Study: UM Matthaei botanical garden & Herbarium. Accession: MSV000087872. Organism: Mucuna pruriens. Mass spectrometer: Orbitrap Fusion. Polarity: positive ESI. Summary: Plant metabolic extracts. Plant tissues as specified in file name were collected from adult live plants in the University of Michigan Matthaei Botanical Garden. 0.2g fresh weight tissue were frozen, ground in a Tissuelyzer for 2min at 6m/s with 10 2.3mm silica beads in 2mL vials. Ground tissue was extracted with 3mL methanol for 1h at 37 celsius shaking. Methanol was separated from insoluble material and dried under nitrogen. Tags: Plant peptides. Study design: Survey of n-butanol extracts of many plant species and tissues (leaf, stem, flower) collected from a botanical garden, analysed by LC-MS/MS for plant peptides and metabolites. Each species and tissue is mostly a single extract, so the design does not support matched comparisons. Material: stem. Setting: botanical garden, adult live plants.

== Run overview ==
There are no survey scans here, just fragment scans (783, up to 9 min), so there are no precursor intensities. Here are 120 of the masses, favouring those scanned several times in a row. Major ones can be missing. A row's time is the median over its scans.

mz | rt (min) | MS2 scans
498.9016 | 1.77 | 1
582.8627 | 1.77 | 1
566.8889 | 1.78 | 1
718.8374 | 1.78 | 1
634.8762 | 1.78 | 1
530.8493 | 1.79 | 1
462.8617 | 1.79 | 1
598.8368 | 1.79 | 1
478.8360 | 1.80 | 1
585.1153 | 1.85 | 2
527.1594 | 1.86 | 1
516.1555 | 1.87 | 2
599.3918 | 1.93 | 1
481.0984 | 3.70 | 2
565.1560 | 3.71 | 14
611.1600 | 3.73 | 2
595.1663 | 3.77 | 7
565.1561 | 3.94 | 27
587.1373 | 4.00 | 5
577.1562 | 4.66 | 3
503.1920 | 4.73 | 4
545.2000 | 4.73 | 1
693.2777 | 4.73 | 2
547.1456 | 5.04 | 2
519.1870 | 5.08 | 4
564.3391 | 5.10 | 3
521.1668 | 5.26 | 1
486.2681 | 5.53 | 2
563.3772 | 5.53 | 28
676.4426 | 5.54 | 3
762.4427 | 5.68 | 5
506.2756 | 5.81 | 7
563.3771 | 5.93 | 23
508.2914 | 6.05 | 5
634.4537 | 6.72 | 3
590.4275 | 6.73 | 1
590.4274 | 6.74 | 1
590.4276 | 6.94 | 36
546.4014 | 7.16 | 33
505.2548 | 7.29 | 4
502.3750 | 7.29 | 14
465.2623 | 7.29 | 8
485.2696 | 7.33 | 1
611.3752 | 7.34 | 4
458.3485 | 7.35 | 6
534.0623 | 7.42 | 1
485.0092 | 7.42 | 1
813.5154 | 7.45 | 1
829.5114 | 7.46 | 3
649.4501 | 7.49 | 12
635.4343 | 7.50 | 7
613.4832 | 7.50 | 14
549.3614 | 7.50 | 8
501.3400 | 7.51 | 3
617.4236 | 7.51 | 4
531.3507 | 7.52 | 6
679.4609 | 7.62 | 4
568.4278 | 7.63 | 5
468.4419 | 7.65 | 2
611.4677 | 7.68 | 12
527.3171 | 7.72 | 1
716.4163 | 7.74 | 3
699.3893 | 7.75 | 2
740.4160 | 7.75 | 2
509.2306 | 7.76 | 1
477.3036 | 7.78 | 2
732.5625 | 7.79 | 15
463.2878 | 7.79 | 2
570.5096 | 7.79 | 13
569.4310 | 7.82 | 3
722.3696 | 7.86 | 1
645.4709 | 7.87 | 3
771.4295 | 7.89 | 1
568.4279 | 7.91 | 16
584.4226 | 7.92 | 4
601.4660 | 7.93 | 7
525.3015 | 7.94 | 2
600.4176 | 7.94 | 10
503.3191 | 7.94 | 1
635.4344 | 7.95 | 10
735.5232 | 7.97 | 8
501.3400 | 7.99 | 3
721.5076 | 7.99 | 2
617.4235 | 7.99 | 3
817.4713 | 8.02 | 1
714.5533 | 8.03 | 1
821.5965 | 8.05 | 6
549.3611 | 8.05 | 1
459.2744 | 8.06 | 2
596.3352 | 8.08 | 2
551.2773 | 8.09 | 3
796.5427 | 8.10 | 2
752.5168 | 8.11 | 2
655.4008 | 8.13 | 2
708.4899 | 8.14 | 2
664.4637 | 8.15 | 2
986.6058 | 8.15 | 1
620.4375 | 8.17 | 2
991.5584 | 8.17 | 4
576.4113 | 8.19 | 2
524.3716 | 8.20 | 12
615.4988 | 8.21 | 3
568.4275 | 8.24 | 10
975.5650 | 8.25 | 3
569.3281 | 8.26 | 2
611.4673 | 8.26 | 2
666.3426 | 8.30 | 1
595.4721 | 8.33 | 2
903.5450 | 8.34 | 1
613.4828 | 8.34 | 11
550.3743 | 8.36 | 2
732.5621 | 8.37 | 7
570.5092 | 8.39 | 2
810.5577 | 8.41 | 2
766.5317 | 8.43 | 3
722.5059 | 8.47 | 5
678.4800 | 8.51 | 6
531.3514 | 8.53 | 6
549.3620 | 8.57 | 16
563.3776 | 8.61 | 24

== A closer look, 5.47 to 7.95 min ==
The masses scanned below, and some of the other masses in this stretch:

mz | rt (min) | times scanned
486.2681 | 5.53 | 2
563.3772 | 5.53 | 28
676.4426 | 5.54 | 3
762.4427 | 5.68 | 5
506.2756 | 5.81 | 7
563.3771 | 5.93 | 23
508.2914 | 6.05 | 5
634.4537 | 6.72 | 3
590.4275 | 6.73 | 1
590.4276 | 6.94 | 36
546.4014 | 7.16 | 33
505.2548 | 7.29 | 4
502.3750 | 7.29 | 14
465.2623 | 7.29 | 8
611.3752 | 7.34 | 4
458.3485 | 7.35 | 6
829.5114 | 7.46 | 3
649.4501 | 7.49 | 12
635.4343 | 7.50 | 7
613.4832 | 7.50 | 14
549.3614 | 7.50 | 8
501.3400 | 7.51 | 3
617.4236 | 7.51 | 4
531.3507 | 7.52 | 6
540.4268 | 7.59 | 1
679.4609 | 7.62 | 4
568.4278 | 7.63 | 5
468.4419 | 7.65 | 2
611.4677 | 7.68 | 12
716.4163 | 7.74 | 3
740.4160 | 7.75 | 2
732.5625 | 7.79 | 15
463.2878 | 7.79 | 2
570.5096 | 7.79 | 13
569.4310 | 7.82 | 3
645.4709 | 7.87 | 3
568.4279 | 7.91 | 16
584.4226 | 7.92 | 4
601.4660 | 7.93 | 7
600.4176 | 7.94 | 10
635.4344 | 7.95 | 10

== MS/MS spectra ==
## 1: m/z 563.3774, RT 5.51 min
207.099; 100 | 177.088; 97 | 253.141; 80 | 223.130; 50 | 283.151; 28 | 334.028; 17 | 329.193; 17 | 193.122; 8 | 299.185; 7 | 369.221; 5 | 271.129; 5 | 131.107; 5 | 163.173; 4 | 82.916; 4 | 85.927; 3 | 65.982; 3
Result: Ranked ion formulas (unconfirmed): C27H56NaO10+ 0.29. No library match.

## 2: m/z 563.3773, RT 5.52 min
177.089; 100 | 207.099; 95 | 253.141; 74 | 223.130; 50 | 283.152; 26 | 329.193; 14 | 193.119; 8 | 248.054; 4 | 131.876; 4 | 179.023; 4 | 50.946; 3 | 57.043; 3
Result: Ranked ion formulas (unconfirmed): C27H56NaO10+ 0.59. Top candidate: [M+Na]+ of C27H56O10. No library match.

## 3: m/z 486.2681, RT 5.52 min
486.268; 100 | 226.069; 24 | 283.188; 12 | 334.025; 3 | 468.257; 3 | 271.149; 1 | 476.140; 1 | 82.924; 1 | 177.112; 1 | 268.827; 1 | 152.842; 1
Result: Neutral losses: H2O to 468.257, C8H13NO5 to 283.188. Ranked ion formulas (unconfirmed): C22H41NNaO9+ 0.65. Top candidate: [M+Na]+ of C22H41NO9. If C22H41NNaO9+: fragment formulas: 468.257 C22H39NNaO8+, 283.188 C14H28NaO4+, 226.069 C8H13NNaO5+. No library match.

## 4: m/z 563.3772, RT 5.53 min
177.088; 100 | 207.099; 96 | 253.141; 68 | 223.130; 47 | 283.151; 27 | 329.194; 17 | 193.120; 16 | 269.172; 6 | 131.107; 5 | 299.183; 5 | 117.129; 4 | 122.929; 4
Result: Ranked ion formulas (unconfirmed): C27H56NaO10+ 0.52. Top candidate: [M+Na]+ of C27H56O10. If C27H56NaO10+: assigned product ions: 329.194 C15H30NaO6+, 299.183 C14H28NaO5+, 269.172 C13H26NaO4+, 131.107 C7H15O2+. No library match.

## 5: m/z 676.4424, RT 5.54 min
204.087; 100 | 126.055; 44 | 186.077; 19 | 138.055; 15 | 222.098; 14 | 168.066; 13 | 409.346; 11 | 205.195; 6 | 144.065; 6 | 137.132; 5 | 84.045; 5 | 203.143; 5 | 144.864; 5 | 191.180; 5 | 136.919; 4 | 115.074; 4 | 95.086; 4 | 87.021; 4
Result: Level 2: 3-[(2-Acetamido-2-deoxyhexopyranosyl)oxy]-16-hydroxyolean-12-en-28-oic acid | C38H61NO9 | [M+H]+ | CC(O)=NC1C(OC2CCC3(C)C(CCC4(C)C3CC=C3C5CC(C)(C)CCC5(C(=O)O)C(O)CC34C)C2(C)C)OC(CO)C(O)C1O Regioisomers cannot be ruled out by MS2.
Peaks: 126.055 C6H8NO2+ | 138.055 C7H8NO2+ | 144.065 C6H10NO3+ | 168.066 C8H10NO3+ | 186.077 C8H12NO4+ | 191.180 C14H23+ | 204.087 C8H14NO5+ (piece *C1OC(CO)C(O)C(O)C1N=C(C)O) | 205.195 C15H25+ | 222.098 C8H16NO6+ (piece *OC1OC(CO)C(O)C(O)C1N=C(C)O) | 409.346 C29H45O+

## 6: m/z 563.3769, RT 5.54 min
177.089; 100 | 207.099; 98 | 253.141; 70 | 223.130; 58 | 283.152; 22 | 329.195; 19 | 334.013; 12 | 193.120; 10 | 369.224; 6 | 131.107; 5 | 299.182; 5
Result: Low-mass fragments fit 131.107 C7H15O2+. Ranked ion formulas (unconfirmed): C27H56NaO10+ 0.36. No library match.

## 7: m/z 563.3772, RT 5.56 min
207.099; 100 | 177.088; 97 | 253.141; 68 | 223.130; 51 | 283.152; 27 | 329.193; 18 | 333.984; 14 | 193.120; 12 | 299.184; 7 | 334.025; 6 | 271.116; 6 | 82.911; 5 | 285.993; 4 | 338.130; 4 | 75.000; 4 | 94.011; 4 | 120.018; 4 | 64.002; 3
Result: Ranked ion formulas (unconfirmed): C27H56NaO10+ 0.60. Top candidate: [M+Na]+ of C27H56O10. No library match.

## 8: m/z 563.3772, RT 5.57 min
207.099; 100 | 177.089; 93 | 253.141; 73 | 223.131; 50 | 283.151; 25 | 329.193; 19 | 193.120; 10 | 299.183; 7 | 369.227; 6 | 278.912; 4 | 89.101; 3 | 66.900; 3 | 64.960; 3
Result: Ranked ion formulas (unconfirmed): C27H56NaO10+ 0.38. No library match.

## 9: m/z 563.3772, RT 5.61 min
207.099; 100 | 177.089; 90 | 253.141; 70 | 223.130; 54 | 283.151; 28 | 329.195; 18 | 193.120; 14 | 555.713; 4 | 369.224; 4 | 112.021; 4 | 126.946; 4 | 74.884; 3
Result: Ranked ion formulas (unconfirmed): C27H56NaO10+ 0.51. Top candidate: [M+Na]+ of C27H56O10. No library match.

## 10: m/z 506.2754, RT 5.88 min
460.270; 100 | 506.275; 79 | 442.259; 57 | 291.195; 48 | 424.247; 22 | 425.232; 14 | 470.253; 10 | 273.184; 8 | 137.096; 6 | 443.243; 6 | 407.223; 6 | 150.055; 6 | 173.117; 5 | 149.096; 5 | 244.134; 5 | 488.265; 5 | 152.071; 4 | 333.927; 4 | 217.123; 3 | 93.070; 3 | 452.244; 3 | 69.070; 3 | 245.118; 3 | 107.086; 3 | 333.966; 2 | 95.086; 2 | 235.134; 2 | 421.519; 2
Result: Ion formula probably C27H40NO8+. Estimated probability 0.69.
Peaks: 137.096 C9H13O+ | 149.096 C10H13O+ | 150.055 C8H8NO2+ | 152.071 C8H10NO2+ | 173.117 C9H17O3+ | 244.134 C15H18NO2+ | 273.184 C18H25O2+ | 291.195 C18H27O3+ | 407.223 C26H31O4+ | 424.247 C26H34NO4+ | 425.232 C26H33O5+ | 442.259 C26H36NO5+ loss of CH2O2 + H2O | 443.243 C26H35O6+ loss of CH5NO2 | 460.270 C26H38NO6+ loss of CH2O2 | 470.253 C27H36NO6+ loss of 2 H2O | 488.265 C27H38NO7+ loss of H2O | 506.275 C27H40NO8+ precursor

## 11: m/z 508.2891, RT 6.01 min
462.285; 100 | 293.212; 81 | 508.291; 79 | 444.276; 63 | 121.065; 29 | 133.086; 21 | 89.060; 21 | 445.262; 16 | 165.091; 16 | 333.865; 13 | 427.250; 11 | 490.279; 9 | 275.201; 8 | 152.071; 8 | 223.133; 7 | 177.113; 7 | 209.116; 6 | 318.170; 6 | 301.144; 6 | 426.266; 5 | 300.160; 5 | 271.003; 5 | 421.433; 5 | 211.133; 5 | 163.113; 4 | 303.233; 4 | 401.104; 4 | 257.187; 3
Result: Formula only (level 4): ion C27H42NO8+; adduct uncertain.
Peaks: 121.065 C8H9O+ | 152.071 C8H10NO2+ | 163.113 C11H15O+ | 165.091 C10H13O2+ | 211.133 C12H19O3+ | 223.133 C13H19O3+ | 275.201 C18H27O2+ | 293.212 C18H29O3+ | 300.160 C18H22NO3+ | 301.144 C18H21O4+ | 318.170 C18H24NO4+ | 426.266 C26H36NO4+ | 427.250 C26H35O5+ | 444.276 C26H38NO5+ loss of CH2O2 + H2O | 462.285 C26H40NO6+ loss of CH2O2 | 490.279 C27H40NO7+ loss of H2O | 508.291 C27H42NO8+ precursor

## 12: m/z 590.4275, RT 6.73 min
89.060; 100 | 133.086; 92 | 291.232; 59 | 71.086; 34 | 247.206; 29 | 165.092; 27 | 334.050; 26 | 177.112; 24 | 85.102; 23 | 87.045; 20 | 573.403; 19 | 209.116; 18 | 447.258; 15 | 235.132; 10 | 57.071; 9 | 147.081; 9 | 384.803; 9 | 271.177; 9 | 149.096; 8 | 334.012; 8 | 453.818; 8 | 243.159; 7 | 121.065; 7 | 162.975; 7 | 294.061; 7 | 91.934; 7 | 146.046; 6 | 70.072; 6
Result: The ion is C31H60NO9+. Estimated probability 1.00.
Peaks: 57.071 C4H9+ | 71.086 C5H11+ | 85.102 C6H13+ | 87.045 C4H7O2+ | 121.065 C8H9O+ | 147.081 C10H11O+ | 149.096 C10H13O+ | 165.092 C10H13O2+ | 243.159 C13H23O4+ | 247.206 C17H27O+ | 291.232 C19H31O2+ | 447.258 C22H39O9+ | 573.403 C31H57O9+ loss of NH3

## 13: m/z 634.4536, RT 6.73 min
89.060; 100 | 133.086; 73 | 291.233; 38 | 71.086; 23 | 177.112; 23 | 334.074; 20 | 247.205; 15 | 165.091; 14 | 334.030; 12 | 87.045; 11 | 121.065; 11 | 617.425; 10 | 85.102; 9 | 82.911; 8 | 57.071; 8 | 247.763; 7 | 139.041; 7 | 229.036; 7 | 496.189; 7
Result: [M+NH4]+ of C33H60O10. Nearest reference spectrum Nonoxynol-9, CCCCCCCCCc1ccc(OCCOCCOCCOCCOCCOCCOCCOCCOCCO)cc1; the fit is partial, so an isomer is as likely.
Peaks: 57.071 C4H9+ | 71.086 C5H11+ | 85.102 C6H13+ | 87.045 C4H7O2+ | 89.060 C4H9O2+ | 121.065 C8H9O+ | 133.086 C6H13O3+ | 165.091 C10H13O2+ | 177.112 C8H17O4+ | 291.233 C19H31O2+ | 617.425 C33H61O10+ loss of NH3

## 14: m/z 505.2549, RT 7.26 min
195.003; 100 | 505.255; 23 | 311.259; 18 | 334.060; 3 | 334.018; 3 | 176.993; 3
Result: Likely formula C22H43O9P ([M+Na]+, ion C22H43NaO9P+). Estimated probability 0.97.
Peaks: 195.003 C3H9NaO6P+ | 311.259 C19H35O3+ | 505.255 C22H43NaO9P+ precursor

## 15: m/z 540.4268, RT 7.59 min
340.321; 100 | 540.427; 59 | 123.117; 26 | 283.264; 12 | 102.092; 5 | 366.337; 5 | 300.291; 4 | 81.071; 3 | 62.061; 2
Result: The ion is C31H58NO6+. Estimated probability 0.99.
Peaks: 102.092 C5H12NO+ | 123.117 C9H15+ | 283.264 C18H35O2+ | 340.321 C21H42NO2+ | 366.337 C23H44NO2+ | 540.427 C31H58NO6+ precursor

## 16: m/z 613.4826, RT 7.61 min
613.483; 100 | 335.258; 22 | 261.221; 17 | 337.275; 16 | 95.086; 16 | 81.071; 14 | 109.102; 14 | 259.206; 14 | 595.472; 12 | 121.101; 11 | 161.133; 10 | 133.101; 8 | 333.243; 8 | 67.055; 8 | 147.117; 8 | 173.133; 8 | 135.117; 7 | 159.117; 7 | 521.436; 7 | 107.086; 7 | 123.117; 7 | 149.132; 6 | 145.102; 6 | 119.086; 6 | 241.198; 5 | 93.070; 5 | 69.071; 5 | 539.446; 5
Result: Likely formula C39H64O5 ([M+H]+, ion C39H65O5+). Estimated probability 0.98.
Peaks: 67.055 C5H7+ | 69.071 C5H9+ | 81.071 C6H9+ | 93.070 C7H9+ | 95.086 C7H11+ | 107.086 C8H11+ | 109.102 C8H13+ | 119.086 C9H11+ | 121.101 C9H13+ | 123.117 C9H15+ | 133.101 C10H13+ | 135.117 C10H15+ | 145.102 C11H13+ | 147.117 C11H15+ | 149.132 C11H17+ | 159.117 C12H15+ | 161.133 C12H17+ | 173.133 C13H17+ | 259.206 C18H27O+ | 261.221 C18H29O+ | 333.243 C21H33O3+ | 335.258 C21H35O3+ | 337.275 C21H37O3+ | 521.436 C36H57O2+ loss of C3H8O3 | 539.446 C36H59O3+ loss of C3H6O2 | 595.472 C39H63O4+ loss of H2O | 613.483 C39H65O5+ precursor

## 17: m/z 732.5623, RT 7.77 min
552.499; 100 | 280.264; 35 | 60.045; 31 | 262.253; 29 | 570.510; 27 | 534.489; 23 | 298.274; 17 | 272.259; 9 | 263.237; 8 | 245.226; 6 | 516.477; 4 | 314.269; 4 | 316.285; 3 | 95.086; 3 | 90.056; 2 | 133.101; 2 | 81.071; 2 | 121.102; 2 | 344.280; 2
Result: Likely formula C40H77NO10 ([M+H]+, ion C40H78NO10+). Estimated probability 0.99. Likely class: Sphingolipids.
Peaks: 60.045 C2H6NO+ | 245.226 C18H29+ | 262.253 C18H32N+ | 263.237 C18H31O+ | 272.259 C16H34NO2+ | 280.264 C18H34NO+ | 298.274 C18H36NO2+ | 534.489 C34H64NO3+ | 552.499 C34H66NO4+ | 570.510 C34H68NO5+

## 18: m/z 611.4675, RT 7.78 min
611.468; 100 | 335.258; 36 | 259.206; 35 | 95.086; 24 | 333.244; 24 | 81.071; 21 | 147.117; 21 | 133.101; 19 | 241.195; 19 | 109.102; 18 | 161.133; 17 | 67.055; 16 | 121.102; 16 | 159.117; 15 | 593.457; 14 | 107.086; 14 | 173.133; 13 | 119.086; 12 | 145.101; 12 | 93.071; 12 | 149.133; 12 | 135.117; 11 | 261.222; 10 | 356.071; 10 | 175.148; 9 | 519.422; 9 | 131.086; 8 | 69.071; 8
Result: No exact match. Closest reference: DG 36:6 ([M+H]+ 613.4827), shifted by -2.0157 (-H2). Ion C39H63O5+, neutral C39H62O5. The formula is firmer than the structure.
Peaks: 67.055 C5H7+ | 69.071 C5H9+ | 81.071 C6H9+ | 93.071 C7H9+ | 95.086 C7H11+ | 107.086 C8H11+ | 109.102 C8H13+ | 119.086 C9H11+ | 121.102 C9H13+ | 131.086 C10H11+ | 133.101 C10H13+ | 135.117 C10H15+ | 145.101 C11H13+ | 147.117 C11H15+ | 149.133 C11H17+ | 159.117 C12H15+ | 161.133 C12H17+ | 173.133 C13H17+ | 175.148 C13H19+ | 259.206 C18H27O+ | 261.222 C18H29O+ | 333.244 C21H33O3+ | 335.258 C21H35O3+ | 611.468 C39H63O5+ precursor

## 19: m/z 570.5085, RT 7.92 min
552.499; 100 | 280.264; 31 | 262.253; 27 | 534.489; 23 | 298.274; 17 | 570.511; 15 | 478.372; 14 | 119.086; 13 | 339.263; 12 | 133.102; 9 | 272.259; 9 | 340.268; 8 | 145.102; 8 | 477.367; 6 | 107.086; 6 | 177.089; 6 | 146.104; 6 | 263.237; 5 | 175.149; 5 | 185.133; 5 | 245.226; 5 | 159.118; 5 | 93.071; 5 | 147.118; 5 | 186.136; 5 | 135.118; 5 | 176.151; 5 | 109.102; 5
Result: The ion is C34H68NO5+. Estimated probability 1.00.
Peaks: 93.071 C7H9+ | 107.086 C8H11+ | 109.102 C8H13+ | 119.086 C9H11+ | 133.102 C10H13+ | 135.118 C10H15+ | 145.102 C11H13+ | 147.118 C11H15+ | 175.149 C13H19+ | 185.133 C14H17+ | 245.226 C18H29+ | 262.253 C18H32N+ | 263.237 C18H31O+ | 272.259 C16H34NO2+ | 280.264 C18H34NO+ | 298.274 C18H36NO2+ | 534.489 C34H64NO3+ loss of 2 H2O | 552.499 C34H66NO4+ loss of H2O | 570.511 C34H68NO5+ precursor

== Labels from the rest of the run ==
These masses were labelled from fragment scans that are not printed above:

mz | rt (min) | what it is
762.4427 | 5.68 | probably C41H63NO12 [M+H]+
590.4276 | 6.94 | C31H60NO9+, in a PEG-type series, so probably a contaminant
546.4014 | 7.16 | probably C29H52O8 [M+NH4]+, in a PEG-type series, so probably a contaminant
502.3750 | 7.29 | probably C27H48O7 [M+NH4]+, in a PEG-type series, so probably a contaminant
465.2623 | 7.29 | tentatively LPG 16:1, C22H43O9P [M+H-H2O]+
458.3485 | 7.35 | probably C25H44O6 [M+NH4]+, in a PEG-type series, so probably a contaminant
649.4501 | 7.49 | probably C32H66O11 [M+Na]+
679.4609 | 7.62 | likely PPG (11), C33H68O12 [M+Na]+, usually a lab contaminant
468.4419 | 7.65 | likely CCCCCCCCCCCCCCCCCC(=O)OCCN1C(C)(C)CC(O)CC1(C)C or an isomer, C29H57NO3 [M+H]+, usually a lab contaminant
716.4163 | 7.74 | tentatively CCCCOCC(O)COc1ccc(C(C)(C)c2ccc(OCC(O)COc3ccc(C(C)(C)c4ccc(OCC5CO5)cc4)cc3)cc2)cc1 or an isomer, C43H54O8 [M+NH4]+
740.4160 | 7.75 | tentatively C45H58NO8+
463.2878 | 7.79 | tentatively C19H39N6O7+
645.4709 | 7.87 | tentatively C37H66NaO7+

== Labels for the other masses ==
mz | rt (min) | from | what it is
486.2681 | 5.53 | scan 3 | unknown
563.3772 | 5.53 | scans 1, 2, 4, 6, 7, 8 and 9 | unknown
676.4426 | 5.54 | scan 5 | putatively 3-[(2-Acetamido-2-deoxyhexopyranosyl)oxy]-16-hydroxyolean-12-en-28-oic acid, C38H61NO9 [M+H]+
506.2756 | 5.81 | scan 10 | tentatively C27H40NO8+
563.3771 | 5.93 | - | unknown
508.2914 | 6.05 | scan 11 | C27H42NO8+
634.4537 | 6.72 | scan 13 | tentatively Nonoxynol-9 or an isomer, C33H60O10 [M+NH4]+, usually a lab contaminant
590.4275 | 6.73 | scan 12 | C31H60NO9+, in a PEG-type series, so probably a contaminant
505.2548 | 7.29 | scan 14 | probably C22H43O9P [M+Na]+
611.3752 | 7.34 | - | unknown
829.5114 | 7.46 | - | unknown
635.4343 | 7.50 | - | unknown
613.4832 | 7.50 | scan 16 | probably C39H64O5 [M+H]+
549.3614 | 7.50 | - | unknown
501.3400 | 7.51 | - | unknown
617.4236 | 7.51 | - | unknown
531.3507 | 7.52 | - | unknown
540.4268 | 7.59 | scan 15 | C31H58NO6+
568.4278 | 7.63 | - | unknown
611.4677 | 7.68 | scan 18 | probably C39H62O5 [M+H]+
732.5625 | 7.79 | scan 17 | probably C40H77NO10 [M+H]+
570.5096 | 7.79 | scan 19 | C34H68NO5+
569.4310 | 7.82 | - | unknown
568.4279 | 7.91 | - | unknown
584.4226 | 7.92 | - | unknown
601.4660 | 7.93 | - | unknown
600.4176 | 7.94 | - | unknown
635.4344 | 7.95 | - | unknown